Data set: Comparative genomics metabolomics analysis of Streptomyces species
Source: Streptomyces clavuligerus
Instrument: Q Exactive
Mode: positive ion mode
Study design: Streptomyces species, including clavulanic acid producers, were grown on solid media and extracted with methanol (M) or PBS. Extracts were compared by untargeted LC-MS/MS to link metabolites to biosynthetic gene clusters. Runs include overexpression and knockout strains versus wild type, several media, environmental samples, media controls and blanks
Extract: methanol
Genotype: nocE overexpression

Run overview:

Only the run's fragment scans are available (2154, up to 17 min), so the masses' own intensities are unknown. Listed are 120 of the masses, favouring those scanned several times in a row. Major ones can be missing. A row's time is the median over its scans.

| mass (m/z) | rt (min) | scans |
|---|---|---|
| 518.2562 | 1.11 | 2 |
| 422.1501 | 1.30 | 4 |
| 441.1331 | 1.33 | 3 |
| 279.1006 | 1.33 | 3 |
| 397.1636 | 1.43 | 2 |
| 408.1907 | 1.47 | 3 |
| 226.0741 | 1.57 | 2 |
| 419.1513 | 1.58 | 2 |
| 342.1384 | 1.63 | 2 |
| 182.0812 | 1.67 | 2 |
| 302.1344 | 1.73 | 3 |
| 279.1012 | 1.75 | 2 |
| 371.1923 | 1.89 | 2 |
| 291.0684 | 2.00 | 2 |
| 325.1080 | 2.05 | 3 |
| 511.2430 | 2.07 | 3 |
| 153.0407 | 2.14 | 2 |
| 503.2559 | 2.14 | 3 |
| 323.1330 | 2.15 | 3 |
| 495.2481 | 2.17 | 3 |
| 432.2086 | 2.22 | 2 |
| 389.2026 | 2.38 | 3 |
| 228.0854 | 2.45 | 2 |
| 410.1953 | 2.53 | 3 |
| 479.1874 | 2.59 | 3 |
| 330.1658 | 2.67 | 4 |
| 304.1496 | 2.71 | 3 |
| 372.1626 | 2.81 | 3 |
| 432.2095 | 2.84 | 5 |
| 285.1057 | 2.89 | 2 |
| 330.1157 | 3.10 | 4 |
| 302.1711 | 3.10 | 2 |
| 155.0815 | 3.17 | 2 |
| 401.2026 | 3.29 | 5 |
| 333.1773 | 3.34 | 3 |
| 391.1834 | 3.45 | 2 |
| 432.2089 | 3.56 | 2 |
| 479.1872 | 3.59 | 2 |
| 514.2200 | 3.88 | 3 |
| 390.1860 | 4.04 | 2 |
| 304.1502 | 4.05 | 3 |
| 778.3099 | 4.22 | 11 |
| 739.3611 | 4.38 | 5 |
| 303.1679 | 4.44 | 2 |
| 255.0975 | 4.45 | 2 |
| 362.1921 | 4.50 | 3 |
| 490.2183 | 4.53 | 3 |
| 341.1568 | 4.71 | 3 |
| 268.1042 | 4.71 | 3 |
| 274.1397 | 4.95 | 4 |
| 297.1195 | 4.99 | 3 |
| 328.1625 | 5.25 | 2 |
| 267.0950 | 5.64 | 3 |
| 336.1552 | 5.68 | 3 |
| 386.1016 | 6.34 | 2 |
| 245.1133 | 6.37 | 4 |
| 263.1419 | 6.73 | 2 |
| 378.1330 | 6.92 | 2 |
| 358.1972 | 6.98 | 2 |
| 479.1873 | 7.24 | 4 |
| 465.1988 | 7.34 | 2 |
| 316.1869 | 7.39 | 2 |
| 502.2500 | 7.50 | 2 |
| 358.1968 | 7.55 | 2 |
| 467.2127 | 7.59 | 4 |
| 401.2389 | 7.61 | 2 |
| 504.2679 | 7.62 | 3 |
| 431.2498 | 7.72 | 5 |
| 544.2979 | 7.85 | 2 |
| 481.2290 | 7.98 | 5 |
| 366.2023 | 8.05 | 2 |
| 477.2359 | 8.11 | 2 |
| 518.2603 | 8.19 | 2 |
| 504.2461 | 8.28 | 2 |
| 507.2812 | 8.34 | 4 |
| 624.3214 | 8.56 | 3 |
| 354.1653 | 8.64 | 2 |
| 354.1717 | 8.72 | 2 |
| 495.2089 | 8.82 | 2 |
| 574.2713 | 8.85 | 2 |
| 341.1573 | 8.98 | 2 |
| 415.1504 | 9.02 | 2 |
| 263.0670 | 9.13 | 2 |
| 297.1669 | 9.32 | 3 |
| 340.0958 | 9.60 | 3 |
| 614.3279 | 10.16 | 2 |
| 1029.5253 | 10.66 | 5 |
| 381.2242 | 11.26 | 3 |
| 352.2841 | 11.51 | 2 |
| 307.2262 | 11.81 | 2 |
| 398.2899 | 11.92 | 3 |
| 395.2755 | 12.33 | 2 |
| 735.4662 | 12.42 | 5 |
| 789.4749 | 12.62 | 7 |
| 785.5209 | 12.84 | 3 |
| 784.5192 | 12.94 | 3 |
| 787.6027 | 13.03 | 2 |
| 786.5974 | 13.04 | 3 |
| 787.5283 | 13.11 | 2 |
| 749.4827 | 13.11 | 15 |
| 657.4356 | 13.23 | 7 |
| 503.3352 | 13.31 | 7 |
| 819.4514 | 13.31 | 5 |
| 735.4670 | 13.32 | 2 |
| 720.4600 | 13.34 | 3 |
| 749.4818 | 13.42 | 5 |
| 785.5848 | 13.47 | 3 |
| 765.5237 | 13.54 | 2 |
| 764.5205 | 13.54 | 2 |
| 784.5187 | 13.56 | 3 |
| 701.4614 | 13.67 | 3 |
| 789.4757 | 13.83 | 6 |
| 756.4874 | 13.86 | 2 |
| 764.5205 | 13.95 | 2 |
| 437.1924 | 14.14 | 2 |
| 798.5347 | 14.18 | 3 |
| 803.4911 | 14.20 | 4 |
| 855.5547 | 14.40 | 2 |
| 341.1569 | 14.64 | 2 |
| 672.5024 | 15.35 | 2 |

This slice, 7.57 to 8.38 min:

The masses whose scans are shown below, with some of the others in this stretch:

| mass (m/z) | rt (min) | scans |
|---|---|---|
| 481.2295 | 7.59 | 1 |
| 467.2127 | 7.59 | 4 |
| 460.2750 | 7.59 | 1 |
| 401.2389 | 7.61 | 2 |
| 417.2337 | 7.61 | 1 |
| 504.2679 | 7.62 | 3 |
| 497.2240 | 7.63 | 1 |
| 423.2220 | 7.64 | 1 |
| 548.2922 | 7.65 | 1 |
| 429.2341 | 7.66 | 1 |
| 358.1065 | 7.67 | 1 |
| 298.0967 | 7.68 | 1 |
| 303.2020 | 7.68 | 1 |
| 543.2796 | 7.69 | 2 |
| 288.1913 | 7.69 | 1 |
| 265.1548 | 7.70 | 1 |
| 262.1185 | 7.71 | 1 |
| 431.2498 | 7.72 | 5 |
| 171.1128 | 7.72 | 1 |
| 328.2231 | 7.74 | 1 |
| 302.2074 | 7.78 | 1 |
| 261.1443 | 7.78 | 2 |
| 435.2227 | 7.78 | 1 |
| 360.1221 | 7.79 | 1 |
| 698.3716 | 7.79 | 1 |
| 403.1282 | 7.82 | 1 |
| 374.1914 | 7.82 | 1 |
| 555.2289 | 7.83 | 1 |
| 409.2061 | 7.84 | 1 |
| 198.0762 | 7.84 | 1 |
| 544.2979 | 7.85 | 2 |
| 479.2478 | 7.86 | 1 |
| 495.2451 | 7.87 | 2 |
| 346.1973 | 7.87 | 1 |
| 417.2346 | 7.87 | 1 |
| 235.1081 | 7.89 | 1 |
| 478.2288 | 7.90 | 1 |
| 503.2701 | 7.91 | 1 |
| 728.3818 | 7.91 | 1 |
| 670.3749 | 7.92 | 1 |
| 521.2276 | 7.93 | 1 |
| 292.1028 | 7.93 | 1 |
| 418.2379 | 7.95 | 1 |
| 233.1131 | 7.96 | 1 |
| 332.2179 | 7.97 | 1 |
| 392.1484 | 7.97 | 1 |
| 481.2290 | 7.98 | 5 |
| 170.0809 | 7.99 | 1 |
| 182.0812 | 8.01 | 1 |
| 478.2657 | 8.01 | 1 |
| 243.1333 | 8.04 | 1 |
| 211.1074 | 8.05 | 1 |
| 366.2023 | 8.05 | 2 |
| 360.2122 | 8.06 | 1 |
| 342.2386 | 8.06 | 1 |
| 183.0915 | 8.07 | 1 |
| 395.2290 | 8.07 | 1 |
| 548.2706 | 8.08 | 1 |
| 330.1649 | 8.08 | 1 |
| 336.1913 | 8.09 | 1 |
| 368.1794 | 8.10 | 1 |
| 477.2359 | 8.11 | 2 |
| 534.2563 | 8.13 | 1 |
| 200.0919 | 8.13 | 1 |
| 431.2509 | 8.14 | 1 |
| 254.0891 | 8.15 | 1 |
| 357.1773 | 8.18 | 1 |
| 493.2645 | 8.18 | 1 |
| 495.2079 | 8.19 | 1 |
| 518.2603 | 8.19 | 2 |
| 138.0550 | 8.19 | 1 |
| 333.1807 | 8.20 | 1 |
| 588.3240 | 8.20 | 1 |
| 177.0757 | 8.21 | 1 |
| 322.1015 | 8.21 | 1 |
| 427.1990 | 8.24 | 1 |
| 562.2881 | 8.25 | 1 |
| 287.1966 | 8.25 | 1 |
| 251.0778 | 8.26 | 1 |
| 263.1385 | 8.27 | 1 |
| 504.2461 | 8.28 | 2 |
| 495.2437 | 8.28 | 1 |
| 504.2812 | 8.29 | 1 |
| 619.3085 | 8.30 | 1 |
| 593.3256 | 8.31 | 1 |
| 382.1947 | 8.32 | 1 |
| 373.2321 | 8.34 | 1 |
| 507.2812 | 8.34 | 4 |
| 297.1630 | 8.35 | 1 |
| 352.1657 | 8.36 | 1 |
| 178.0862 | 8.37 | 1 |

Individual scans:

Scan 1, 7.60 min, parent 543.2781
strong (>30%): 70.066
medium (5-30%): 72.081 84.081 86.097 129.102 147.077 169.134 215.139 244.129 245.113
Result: Tentative composition C23H39N6O9+. Another ion of the same compound would help confirm this.
Peak assignments:
245.113 C10H17N2O5+
244.129 C10H18N3O4+
215.139 C10H19N2O3+
169.134 C9H17N2O+
147.077 C5H11N2O3+
129.102 C6H13N2O+
86.097 C5H12N+
84.081 C5H10N+
72.081 C4H10N+
70.066 C4H8N+

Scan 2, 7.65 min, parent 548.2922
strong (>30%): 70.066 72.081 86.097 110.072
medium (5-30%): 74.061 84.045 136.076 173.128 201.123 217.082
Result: Small ions: 173.128 C8H17N2O2+, 136.076 C8H10NO+, 110.072 C5H8N3+, 86.097 C5H12N+, 84.045 C4H6NO+, 74.061 C3H8NO+, 72.081 C4H10N+, 70.066 C4H8N+. Commonly read as 136.076 (tyrosine immonium), 110.072 (histidine immonium), 86.097 (leucine or isoleucine immonium), though other structures fit. Formula: undetermined. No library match.

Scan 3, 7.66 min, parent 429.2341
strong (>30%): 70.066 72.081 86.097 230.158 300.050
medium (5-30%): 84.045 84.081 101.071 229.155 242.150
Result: C19H33N4O7+; most likely C19H32N4O7 as [M+H]+. No structure assigned. A better scan would help confirm this.
Peak assignments:
242.150 C11H20N3O3+
229.155 C11H21N2O3+
101.071 C4H9N2O+
86.097 C5H12N+
84.081 C5H10N+
84.045 C4H6NO+
72.081 C4H10N+
70.066 C4H8N+

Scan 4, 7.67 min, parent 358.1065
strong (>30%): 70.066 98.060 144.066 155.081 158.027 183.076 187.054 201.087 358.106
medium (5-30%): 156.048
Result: [M+H]+ of C14H19N3O6S; best candidate, uncertain: Deacetoxycephalosporin C, CC1=C(C(=O)O)N2C(=O)C(NC(=O)CCCC(N)C(=O)O)C2SC1.
Structure candidates for C14H19N3O6S [M+H]+, most likely first:
Deacetoxycephalosporin C, CC1=C(C(=O)O)N2C(=O)C(NC(=O)CCCC(N)C(=O)O)C2SC1 0.56
CC1=CN2C(=O)C(NC(=O)CCCC(N)C(=O)O)C2SC1C(=O)O 0.03
something else 0.41
Peak assignments:
358.106 precursor
201.087 C8H13N2O4+
187.054 C7H11N2O2S+
183.076 C8H11N2O3+
158.027 C6H8NO2S+
156.048 C7H10NOS+
155.081 C7H11N2O2+
144.066 C6H10NO3+
98.060 C5H8NO+
70.066 C4H8N+

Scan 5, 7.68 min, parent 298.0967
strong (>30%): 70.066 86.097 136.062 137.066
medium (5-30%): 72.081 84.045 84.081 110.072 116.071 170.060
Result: [M+H]+ of C11H15N5O3S, probably 5'-methylthioadenosine, CSCC1OC(n2cnc3c(N)ncnc32)C(O)C1O.
Structure candidates for C11H15N5O3S [M+H]+, most likely first:
5'-methylthioadenosine, CSCC1OC(n2cnc3c(N)ncnc32)C(O)C1O 0.82
something else 0.18
Peak assignments:
170.060 C3H12N3O3S+
136.062 C5H6N5+ protonated adenine
116.071 C5H10NO2+
110.072 C5H8N3+
86.097 C5H12N+
84.081 C5H10N+
84.045 C4H6NO+
72.081 C4H10N+
70.066 C4H8N+

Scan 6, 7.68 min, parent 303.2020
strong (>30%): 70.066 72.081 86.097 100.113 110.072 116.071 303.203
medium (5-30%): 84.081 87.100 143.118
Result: Tentative composition C13H27N4O4+. The call may need more than this one scan.
Structure candidates for C13H26N4O4 [M+H]+, most likely first:
valylglycyllysine, CC(C)C(N)C(=O)NCC(=O)NC(CCCCN)C(=O)O 0.28
something else 0.72
Peak assignments:
303.203 precursor
143.118 C7H15N2O+
116.071 C5H10NO2+
110.072 C5H8N3+
100.113 C6H14N+
86.097 C5H12N+
84.081 C5H10N+
72.081 C4H10N+
70.066 C4H8N+

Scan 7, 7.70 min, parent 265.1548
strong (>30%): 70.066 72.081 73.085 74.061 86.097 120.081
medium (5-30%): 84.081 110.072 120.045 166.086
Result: C14H21N2O3+; most likely C14H20N2O3 as [M+H]+. No structure assigned.
Peak assignments:
166.086 C9H12NO2+
120.081 C8H10N+
120.045 C7H6NO+
86.097 C5H12N+
84.081 C5H10N+
74.061 C3H8NO+
72.081 C4H10N+
70.066 C4H8N+

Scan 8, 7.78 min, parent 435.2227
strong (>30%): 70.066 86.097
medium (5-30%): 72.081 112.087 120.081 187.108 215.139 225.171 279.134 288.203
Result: C21H31N4O6+; most likely C21H30N4O6 as [M+H]+. No structure assigned.
Peak assignments:
279.134 C14H19N2O4+
225.171 C11H21N4O+
215.139 C10H19N2O3+
187.108 C8H15N2O3+
120.081 C8H10N+
112.087 C5H10N3+
86.097 C5H12N+
72.081 C4H10N+
70.066 C4H8N+

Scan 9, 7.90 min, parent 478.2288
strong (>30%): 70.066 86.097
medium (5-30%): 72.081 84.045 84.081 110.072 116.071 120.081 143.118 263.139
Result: Small ions: 143.118 C7H15N2O+, 120.081 C8H10N+, 116.071 C5H10NO2+, 110.072 C5H8N3+, 86.097 C5H12N+, 84.081 C5H10N+, 84.045 C4H6NO+, 72.081 C4H10N+. Commonly read as 120.081 (phenylalanine immonium), 110.072 (histidine immonium), 86.097 (leucine or isoleucine immonium), though other structures fit. Formula: undetermined. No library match.

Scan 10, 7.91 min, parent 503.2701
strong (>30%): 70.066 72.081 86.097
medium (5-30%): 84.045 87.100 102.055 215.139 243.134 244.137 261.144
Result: C22H39N4O9+; most likely C22H38N4O9 as [M+H]+. No structure assigned.
Structure candidates for C22H38N4O9 [M+H]+, most likely first:
CC(C)CC(N)C(=O)NC(CCC(=O)O)C(=O)NC(CCC(=O)O)C(=O)NC(CC(C)C)C(=O)O 0.13
something else 0.87
Peak assignments:
261.144 C11H21N2O5+
243.134 C11H19N2O4+
215.139 C10H19N2O3+
102.055 C4H8NO2+
86.097 C5H12N+
84.045 C4H6NO+
72.081 C4H10N+
70.066 C4H8N+

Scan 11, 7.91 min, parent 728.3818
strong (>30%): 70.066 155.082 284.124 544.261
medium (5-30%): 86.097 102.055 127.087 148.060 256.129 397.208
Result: Small ions: 155.082 C7H11N2O2+, 127.087 C6H11N2O+, 102.055 C4H8NO2+, 86.097 C5H12N+, 70.066 C4H8N+. Commonly read as 86.097 (leucine or isoleucine immonium), 70.066 (proline immonium), though other structures fit. Formula: undetermined. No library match.

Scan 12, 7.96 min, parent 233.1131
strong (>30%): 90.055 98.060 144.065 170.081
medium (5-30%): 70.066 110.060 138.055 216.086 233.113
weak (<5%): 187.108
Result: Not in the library, but it fragments like Gamma-Glutamylalanine (CC(NC(=O)CCC(N)C(=O)O)C(=O)O) offset by +14.0157 = +CH2. Likely C9H16N2O5, observed as [M+H]+. Probably one more CH2 (methylated form or homolog); the site is not known. The formula is firmer than the structure.
Peak assignments:
233.113 precursor
216.086 C9H14NO5+
187.108 C8H15N2O3+
170.081 C8H12NO3+
144.065 C6H10NO3+
110.060 C6H8NO+
98.060 C5H8NO+
90.055 C3H8NO2+
70.066 C4H8N+

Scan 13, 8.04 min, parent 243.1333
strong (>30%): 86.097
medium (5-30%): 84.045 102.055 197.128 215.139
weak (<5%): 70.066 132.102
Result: C11H19N2O4+; most likely C11H18N2O4 as [M+H]+. No structure assigned.
Peak assignments:
215.139 C10H19N2O3+
197.128 C10H17N2O2+
132.102 C6H14NO2+
102.055 C4H8NO2+
86.097 C5H12N+
84.045 C4H6NO+
70.066 C4H8N+

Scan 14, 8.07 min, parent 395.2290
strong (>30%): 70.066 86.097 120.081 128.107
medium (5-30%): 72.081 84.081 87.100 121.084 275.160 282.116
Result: Candidate ion formulas, none certain: C19H31N4O5+, score 0.75. If right, neutral C19H30N4O5, [M+H]+. Under C19H31N4O5+: fragments: 275.160 C12H23N2O5+, 128.107 C7H14NO+, 120.081 C8H10N+, 86.097 C5H12N+, 84.081 C5H10N+, 72.081 C4H10N+, 70.066 C4H8N+. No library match.

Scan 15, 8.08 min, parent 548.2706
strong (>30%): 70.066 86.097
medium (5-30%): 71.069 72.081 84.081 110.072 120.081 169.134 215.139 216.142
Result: Small ions: 169.134 C9H17N2O+, 120.081 C8H10N+, 110.072 C5H8N3+, 86.097 C5H12N+, 84.081 C5H10N+, 72.081 C4H10N+, 70.066 C4H8N+. Commonly read as 120.081 (phenylalanine immonium), 86.097 (leucine or isoleucine immonium), 70.066 (proline immonium), though other structures fit. Formula: undetermined. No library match.

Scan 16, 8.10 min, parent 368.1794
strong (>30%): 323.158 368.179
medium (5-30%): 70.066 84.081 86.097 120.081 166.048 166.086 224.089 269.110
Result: Tentative composition C15H27N3NaO6+.
Peak assignments:
368.179 precursor
323.158 C14H24N2NaO5+
224.089 C9H15NNaO4+
166.086 C9H12NO2+
166.048 C6H9NNaO3+
120.081 C8H10N+
86.097 C5H12N+
84.081 C5H10N+
70.066 C4H8N+

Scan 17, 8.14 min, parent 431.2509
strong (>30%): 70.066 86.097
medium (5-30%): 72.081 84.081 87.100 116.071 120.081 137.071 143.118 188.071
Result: Tentative composition C19H35N4O7+. A better scan would help confirm this.
Peak assignments:
188.071 C11H10NO2+
143.118 C7H15N2O+
137.071 C7H9N2O+
120.081 C8H10N+
116.071 C5H10NO2+
86.097 C5H12N+
84.081 C5H10N+
72.081 C4H10N+
70.066 C4H8N+

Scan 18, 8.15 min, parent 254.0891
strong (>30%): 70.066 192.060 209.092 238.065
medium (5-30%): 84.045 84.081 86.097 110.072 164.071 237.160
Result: Small ions: 110.072 C5H8N3+, 86.097 C5H12N+, 84.081 C5H10N+, 84.045 C4H6NO+. Commonly read as 86.097 (leucine or isoleucine immonium), 84.081 (lysine or pipecolate immonium), 84.045 (glutamate or glutamine fragment), though other structures fit. Formula: undetermined. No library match.

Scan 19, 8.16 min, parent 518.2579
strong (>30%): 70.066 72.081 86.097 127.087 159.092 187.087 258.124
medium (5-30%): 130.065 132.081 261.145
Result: Small ions: 159.092 C10H11N2+, 132.081 C9H10N+, 130.065 C9H8N+, 127.087 C6H11N2O+, 86.097 C5H12N+, 72.081 C4H10N+, 70.066 C4H8N+. Commonly read as 159.092 (tryptophan immonium), 130.065 (indole methylene), 86.097 (leucine or isoleucine immonium), though other structures fit. Formula: undetermined. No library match.

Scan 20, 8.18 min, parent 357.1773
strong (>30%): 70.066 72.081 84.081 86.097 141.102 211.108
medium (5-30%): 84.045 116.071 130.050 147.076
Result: C15H25N4O6+; most likely C15H24N4O6 as [M+H]+. No structure assigned. A better scan would help confirm this.
Peak assignments:
211.108 C10H15N2O3+
147.076 C5H11N2O3+
141.102 C7H13N2O+
130.050 C5H8NO3+
116.071 C5H10NO2+
86.097 C5H12N+
84.081 C5H10N+
84.045 C4H6NO+
72.081 C4H10N+
70.066 C4H8N+

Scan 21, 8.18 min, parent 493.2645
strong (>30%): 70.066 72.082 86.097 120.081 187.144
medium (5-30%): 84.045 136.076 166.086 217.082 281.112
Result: Small ions: 136.076 C8H10NO+, 120.081 C8H10N+, 86.097 C5H12N+, 84.045 C4H6NO+. Commonly read as 136.076 (tyrosine immonium), 120.081 (phenylalanine immonium), 86.097 (leucine or isoleucine immonium), though other structures fit. Formula: undetermined. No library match.

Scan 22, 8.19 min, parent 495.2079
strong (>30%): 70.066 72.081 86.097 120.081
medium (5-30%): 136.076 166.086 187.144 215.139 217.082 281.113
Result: Small ions: 136.076 C8H10NO+, 120.081 C8H10N+, 86.097 C5H12N+, 72.081 C4H10N+, 70.066 C4H8N+. Commonly read as 136.076 (tyrosine immonium), 120.081 (phenylalanine immonium), 86.097 (leucine or isoleucine immonium), though other structures fit. Formula: undetermined. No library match.

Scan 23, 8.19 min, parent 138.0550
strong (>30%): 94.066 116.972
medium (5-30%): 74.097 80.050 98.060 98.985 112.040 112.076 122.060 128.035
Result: Composition C7H8NO2+; not identified further. Some main peaks are unassigned, so the spectrum may be mixed.

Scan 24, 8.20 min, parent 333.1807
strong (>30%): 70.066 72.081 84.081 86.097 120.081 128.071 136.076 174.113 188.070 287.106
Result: Tentative composition C18H25N2O4+.
Peak assignments:
188.070 C11H10NO2+
174.113 C8H16NO3+
136.076 C8H10NO+
128.071 C6H10NO2+
120.081 C8H10N+
86.097 C5H12N+
84.081 C5H10N+
72.081 C4H10N+
70.066 C4H8N+

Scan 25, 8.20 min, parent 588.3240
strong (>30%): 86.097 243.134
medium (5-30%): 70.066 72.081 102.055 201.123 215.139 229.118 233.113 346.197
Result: C26H46N5O10+; most likely C26H45N5O10 as [M+H]+. No structure assigned.
Peak assignments:
346.197 C15H28N3O6+
243.134 C11H19N2O4+
233.113 C9H17N2O5+
229.118 C10H17N2O4+
215.139 C10H19N2O3+
201.123 C9H17N2O3+
102.055 C4H8NO2+
86.097 C5H12N+
72.081 C4H10N+
70.066 C4H8N+

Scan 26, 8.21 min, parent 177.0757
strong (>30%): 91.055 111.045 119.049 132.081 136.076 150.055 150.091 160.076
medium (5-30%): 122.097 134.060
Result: Small ions: 122.097 C8H12N+, 111.045 C6H7O2+, 91.055 C7H7+. Commonly read as 91.055 (benzyl or tropylium), though other structures fit. Formula: undetermined. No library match.

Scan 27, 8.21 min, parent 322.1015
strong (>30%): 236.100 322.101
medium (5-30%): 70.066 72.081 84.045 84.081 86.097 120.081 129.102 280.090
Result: Small ions: 129.102 C6H13N2O+, 120.081 C8H10N+, 86.097 C5H12N+, 84.081 C5H10N+, 84.045 C4H6NO+, 72.081 C4H10N+, 70.066 C4H8N+. Commonly read as 120.081 (phenylalanine immonium), 86.097 (leucine or isoleucine immonium), 70.066 (proline immonium), though other structures fit. Formula: undetermined. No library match.

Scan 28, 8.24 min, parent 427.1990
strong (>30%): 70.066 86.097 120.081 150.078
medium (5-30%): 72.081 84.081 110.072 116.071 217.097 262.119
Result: Tentative composition C22H27N4O5+. A better scan would help confirm this.
Peak assignments:
262.119 C13H16N3O3+
217.097 C12H13N2O2+
120.081 C8H10N+
116.071 C5H10NO2+
110.072 C5H8N3+
86.097 C5H12N+
84.081 C5H10N+
72.081 C4H10N+
70.066 C4H8N+

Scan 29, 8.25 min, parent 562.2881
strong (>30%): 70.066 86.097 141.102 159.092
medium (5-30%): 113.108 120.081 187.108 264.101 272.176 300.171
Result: C27H40N5O8+; most likely C27H39N5O8 as [M+H]+. No structure assigned. A better scan would help confirm this.
Peak assignments:
300.171 C17H22N3O2+
272.176 C16H22N3O+
264.101 C15H12N4O+•
187.108 C8H15N2O3+
159.092 C10H11N2+
141.102 C7H13N2O+
120.081 C8H10N+
113.108 C6H13N2+
86.097 C5H12N+
70.066 C4H8N+

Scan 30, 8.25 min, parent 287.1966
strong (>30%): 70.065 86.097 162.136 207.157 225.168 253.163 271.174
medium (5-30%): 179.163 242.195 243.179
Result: Small ions: 86.097 C5H12N+, 70.065 C4H8N+. Commonly read as 86.097 (leucine or isoleucine immonium), 70.065 (proline immonium), though other structures fit. Formula: undetermined. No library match.

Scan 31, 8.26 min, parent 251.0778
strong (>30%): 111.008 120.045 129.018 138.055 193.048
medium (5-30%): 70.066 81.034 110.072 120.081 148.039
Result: Small ions: 138.055 C7H8NO2+, 129.018 C5H5O4+, 120.081 C8H10N+, 110.072 C5H8N3+, 81.034 C5H5O+. Commonly read as 120.081 (phenylalanine immonium), 110.072 (histidine immonium), though other structures fit. Candidate ion formulas, none certain: C10H11N4O4+, score 0.30. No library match.

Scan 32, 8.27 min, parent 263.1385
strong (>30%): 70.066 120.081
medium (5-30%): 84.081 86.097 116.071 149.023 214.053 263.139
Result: Composition C14H19N2O3+; not identified further.
Peak assignments:
263.139 precursor
149.023 C8H5O3+
120.081 C8H10N+
116.071 C5H10NO2+
86.097 C5H12N+
84.081 C5H10N+
70.066 C4H8N+

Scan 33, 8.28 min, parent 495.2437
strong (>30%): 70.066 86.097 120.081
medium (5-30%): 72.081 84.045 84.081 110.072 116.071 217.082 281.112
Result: Tentative composition C23H35N4O8+.
Peak assignments:
217.082 C8H13N2O5+
120.081 C8H10N+
116.071 C5H10NO2+
110.072 C5H8N3+
86.097 C5H12N+
84.081 C5H10N+
84.045 C4H6NO+
72.081 C4H10N+
70.066 C4H8N+

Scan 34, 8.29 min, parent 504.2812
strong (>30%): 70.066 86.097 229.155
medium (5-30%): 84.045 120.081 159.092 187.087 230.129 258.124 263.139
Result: C25H38N5O6+; most likely C25H37N5O6 as [M+H]+. No structure assigned.
Peak assignments:
263.139 C14H19N2O3+
258.124 C14H16N3O2+
230.129 C13H16N3O+
229.155 C11H21N2O3+
187.087 C11H11N2O+
159.092 C10H11N2+
120.081 C8H10N+
86.097 C5H12N+
84.045 C4H6NO+
70.066 C4H8N+

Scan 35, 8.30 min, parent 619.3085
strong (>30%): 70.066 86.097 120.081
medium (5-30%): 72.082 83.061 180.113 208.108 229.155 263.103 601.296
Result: C29H43N6O9+; most likely C29H42N6O9 as [M+H]+. No structure assigned.
Peak assignments:
263.103 C13H15N2O4+
229.155 C11H21N2O3+
208.108 C10H14N3O2+
180.113 C9H14N3O+
120.081 C8H10N+
86.097 C5H12N+
83.061 C4H7N2+
72.082 C4H10N+
70.066 C4H8N+

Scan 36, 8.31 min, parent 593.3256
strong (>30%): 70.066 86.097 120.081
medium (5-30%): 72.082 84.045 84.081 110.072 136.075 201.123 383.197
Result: Small ions: 120.081 C8H10N+, 110.072 C5H8N3+, 86.097 C5H12N+, 84.081 C5H10N+, 84.045 C4H6NO+, 70.066 C4H8N+. Commonly read as 120.081 (phenylalanine immonium), 86.097 (leucine or isoleucine immonium), 84.081 (lysine or pipecolate immonium), though other structures fit. Formula: undetermined. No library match.

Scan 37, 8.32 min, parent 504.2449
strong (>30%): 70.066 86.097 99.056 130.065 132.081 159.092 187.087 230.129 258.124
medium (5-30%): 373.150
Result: C24H34N5O7+; most likely C24H33N5O7 as [M+H]+. No structure assigned. Class: Polypeptides.
Peak assignments:
373.150 C18H21N4O5+
258.124 C14H16N3O2+
230.129 C13H16N3O+
187.087 C11H11N2O+
159.092 C10H11N2+
132.081 C9H10N+
130.065 C9H8N+
99.056 C4H7N2O+
86.097 C5H12N+
70.066 C4H8N+

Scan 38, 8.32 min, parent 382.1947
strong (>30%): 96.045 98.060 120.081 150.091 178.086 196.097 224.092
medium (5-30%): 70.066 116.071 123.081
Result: C16H29N3NaO6+; most likely C16H29N3O6 as [M+Na]+. No structure assigned. Another ion of the same compound would help confirm this.
Peak assignments:
224.092 C11H14NO4+
196.097 C10H14NO3+
178.086 C10H12NO2+
150.091 C9H12NO+
123.081 C8H11O+
120.081 C8H10N+
116.071 C5H10NO2+
98.060 C5H8NO+
96.045 C5H6NO+
70.066 C4H8N+

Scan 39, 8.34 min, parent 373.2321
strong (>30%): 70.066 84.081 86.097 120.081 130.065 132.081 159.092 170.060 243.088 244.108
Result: Small ions: 159.092 C10H11N2+, 132.081 C9H10N+, 130.065 C9H8N+, 120.081 C8H10N+, 86.097 C5H12N+, 84.081 C5H10N+, 70.066 C4H8N+. Commonly read as 159.092 (tryptophan immonium), 130.065 (indole methylene), 120.081 (phenylalanine immonium), though other structures fit. Candidate ion formulas, none certain: C18H33N2O6+, score 0.12. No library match.

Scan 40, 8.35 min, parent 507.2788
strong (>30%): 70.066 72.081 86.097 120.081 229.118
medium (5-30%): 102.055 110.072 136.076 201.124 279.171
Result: C25H39N4O7+; most likely C25H38N4O7 as [M+H]+. No structure assigned.
Peak assignments:
279.171 C15H23N2O3+
229.118 C10H17N2O4+
201.124 C9H17N2O3+
136.076 C8H10NO+
120.081 C8H10N+
110.072 C5H8N3+
102.055 C4H8NO2+
86.097 C5H12N+
72.081 C4H10N+
70.066 C4H8N+

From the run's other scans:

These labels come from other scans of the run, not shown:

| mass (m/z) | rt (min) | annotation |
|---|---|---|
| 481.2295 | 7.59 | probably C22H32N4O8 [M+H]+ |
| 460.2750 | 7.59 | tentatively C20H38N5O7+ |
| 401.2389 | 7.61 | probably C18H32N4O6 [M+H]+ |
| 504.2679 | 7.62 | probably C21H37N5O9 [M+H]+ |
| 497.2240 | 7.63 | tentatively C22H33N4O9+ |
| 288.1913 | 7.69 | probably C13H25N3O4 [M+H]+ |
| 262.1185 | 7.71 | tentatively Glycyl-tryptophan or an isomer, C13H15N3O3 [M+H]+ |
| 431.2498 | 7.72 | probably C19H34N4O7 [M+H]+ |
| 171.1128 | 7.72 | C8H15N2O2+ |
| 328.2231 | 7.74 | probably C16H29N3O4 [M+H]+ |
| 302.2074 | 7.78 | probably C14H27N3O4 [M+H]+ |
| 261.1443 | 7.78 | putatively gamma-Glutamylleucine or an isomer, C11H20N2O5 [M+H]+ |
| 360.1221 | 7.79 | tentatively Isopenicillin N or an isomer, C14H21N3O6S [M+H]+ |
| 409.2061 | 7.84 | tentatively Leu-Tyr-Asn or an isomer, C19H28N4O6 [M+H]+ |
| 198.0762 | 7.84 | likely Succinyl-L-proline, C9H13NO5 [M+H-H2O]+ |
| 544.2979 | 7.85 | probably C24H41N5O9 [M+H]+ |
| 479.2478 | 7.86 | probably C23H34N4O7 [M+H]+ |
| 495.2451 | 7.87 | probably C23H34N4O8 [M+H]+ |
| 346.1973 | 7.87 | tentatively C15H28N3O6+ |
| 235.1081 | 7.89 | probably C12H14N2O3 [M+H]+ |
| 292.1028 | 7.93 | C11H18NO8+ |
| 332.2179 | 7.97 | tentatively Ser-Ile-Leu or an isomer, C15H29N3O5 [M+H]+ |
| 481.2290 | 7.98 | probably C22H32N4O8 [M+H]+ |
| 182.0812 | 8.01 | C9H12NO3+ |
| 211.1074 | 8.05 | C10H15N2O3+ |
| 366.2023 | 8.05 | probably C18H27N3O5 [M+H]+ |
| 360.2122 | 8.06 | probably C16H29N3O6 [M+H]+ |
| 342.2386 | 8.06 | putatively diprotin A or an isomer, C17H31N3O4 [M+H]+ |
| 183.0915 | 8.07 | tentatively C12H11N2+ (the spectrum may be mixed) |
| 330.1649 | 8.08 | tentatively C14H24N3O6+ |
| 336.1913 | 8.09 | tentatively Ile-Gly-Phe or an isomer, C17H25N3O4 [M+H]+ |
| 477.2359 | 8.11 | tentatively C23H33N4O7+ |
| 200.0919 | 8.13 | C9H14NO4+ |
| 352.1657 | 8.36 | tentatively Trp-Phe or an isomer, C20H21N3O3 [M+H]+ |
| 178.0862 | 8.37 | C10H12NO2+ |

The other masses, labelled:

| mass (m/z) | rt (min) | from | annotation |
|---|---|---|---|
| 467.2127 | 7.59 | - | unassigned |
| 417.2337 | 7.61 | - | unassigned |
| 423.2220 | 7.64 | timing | probably [M+Na]+ of the molecule that gives 401.2389 (C18H32N4O6) |
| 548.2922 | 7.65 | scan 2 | unassigned |
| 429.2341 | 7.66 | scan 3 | probably C19H32N4O7 [M+H]+ |
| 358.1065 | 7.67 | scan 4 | tentatively Deacetoxycephalosporin C, C14H19N3O6S [M+H]+ |
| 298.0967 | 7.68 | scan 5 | likely 5'-methylthioadenosine, C11H15N5O3S [M+H]+ |
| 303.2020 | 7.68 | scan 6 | tentatively C13H27N4O4+ |
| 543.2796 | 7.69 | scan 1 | tentatively C23H39N6O9+ |
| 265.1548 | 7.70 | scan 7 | probably C14H20N2O3 [M+H]+ |
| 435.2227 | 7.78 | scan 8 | probably C21H30N4O6 [M+H]+ |
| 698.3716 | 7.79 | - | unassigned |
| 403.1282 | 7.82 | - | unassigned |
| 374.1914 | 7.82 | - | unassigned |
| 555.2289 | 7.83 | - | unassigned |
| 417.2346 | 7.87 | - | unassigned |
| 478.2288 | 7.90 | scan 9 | unassigned |
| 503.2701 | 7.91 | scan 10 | probably C22H38N4O9 [M+H]+ |
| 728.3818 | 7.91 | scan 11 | unassigned |
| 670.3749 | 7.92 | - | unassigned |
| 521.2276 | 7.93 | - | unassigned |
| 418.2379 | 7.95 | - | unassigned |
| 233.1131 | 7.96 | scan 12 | probably C9H16N2O5 [M+H]+ |
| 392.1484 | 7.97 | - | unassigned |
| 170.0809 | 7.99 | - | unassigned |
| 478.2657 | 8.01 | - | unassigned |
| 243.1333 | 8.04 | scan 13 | probably C11H18N2O4 [M+H]+ |
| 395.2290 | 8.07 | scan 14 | unassigned |
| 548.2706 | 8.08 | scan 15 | unassigned |
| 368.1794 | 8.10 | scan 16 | tentatively C15H27N3NaO6+ |
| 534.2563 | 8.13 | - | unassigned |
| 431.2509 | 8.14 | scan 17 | tentatively C19H35N4O7+ |
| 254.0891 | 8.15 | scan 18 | unassigned |
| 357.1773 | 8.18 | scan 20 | probably C15H24N4O6 [M+H]+ |
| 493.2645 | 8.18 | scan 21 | unassigned |
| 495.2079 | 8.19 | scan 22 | unassigned |
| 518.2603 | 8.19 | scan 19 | unassigned |
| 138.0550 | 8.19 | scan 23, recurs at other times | probably C7H8NO2+ (the spectrum may be mixed) (perhaps background, or a peak's tail) |
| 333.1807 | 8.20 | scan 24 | tentatively C18H25N2O4+ |
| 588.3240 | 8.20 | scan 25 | probably C26H45N5O10 [M+H]+ |
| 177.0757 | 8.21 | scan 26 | unassigned |
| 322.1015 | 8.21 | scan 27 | unassigned |
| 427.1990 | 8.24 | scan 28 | tentatively C22H27N4O5+ |
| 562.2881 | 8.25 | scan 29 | probably C27H39N5O8 [M+H]+ |
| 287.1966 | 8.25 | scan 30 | unassigned |
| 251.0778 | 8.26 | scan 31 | unassigned |
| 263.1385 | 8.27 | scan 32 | C14H19N2O3+ |
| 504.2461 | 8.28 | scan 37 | probably C24H33N5O7 [M+H]+ |
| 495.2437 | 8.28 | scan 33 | tentatively C23H35N4O8+ |
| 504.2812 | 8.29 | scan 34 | probably C25H37N5O6 [M+H]+ |
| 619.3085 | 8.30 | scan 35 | probably C29H42N6O9 [M+H]+ |
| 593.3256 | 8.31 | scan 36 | unassigned |
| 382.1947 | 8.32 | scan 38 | probably C16H29N3O6 [M+Na]+ |
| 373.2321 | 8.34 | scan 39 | unassigned |
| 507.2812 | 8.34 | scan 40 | probably C25H38N4O7 [M+H]+ |
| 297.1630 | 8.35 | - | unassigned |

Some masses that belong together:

- At 7.61 min, 2 masses probably come from one molecule, C18H32N4O6: 401.2389 [M+H]+ and 423.2220 [M+Na]+.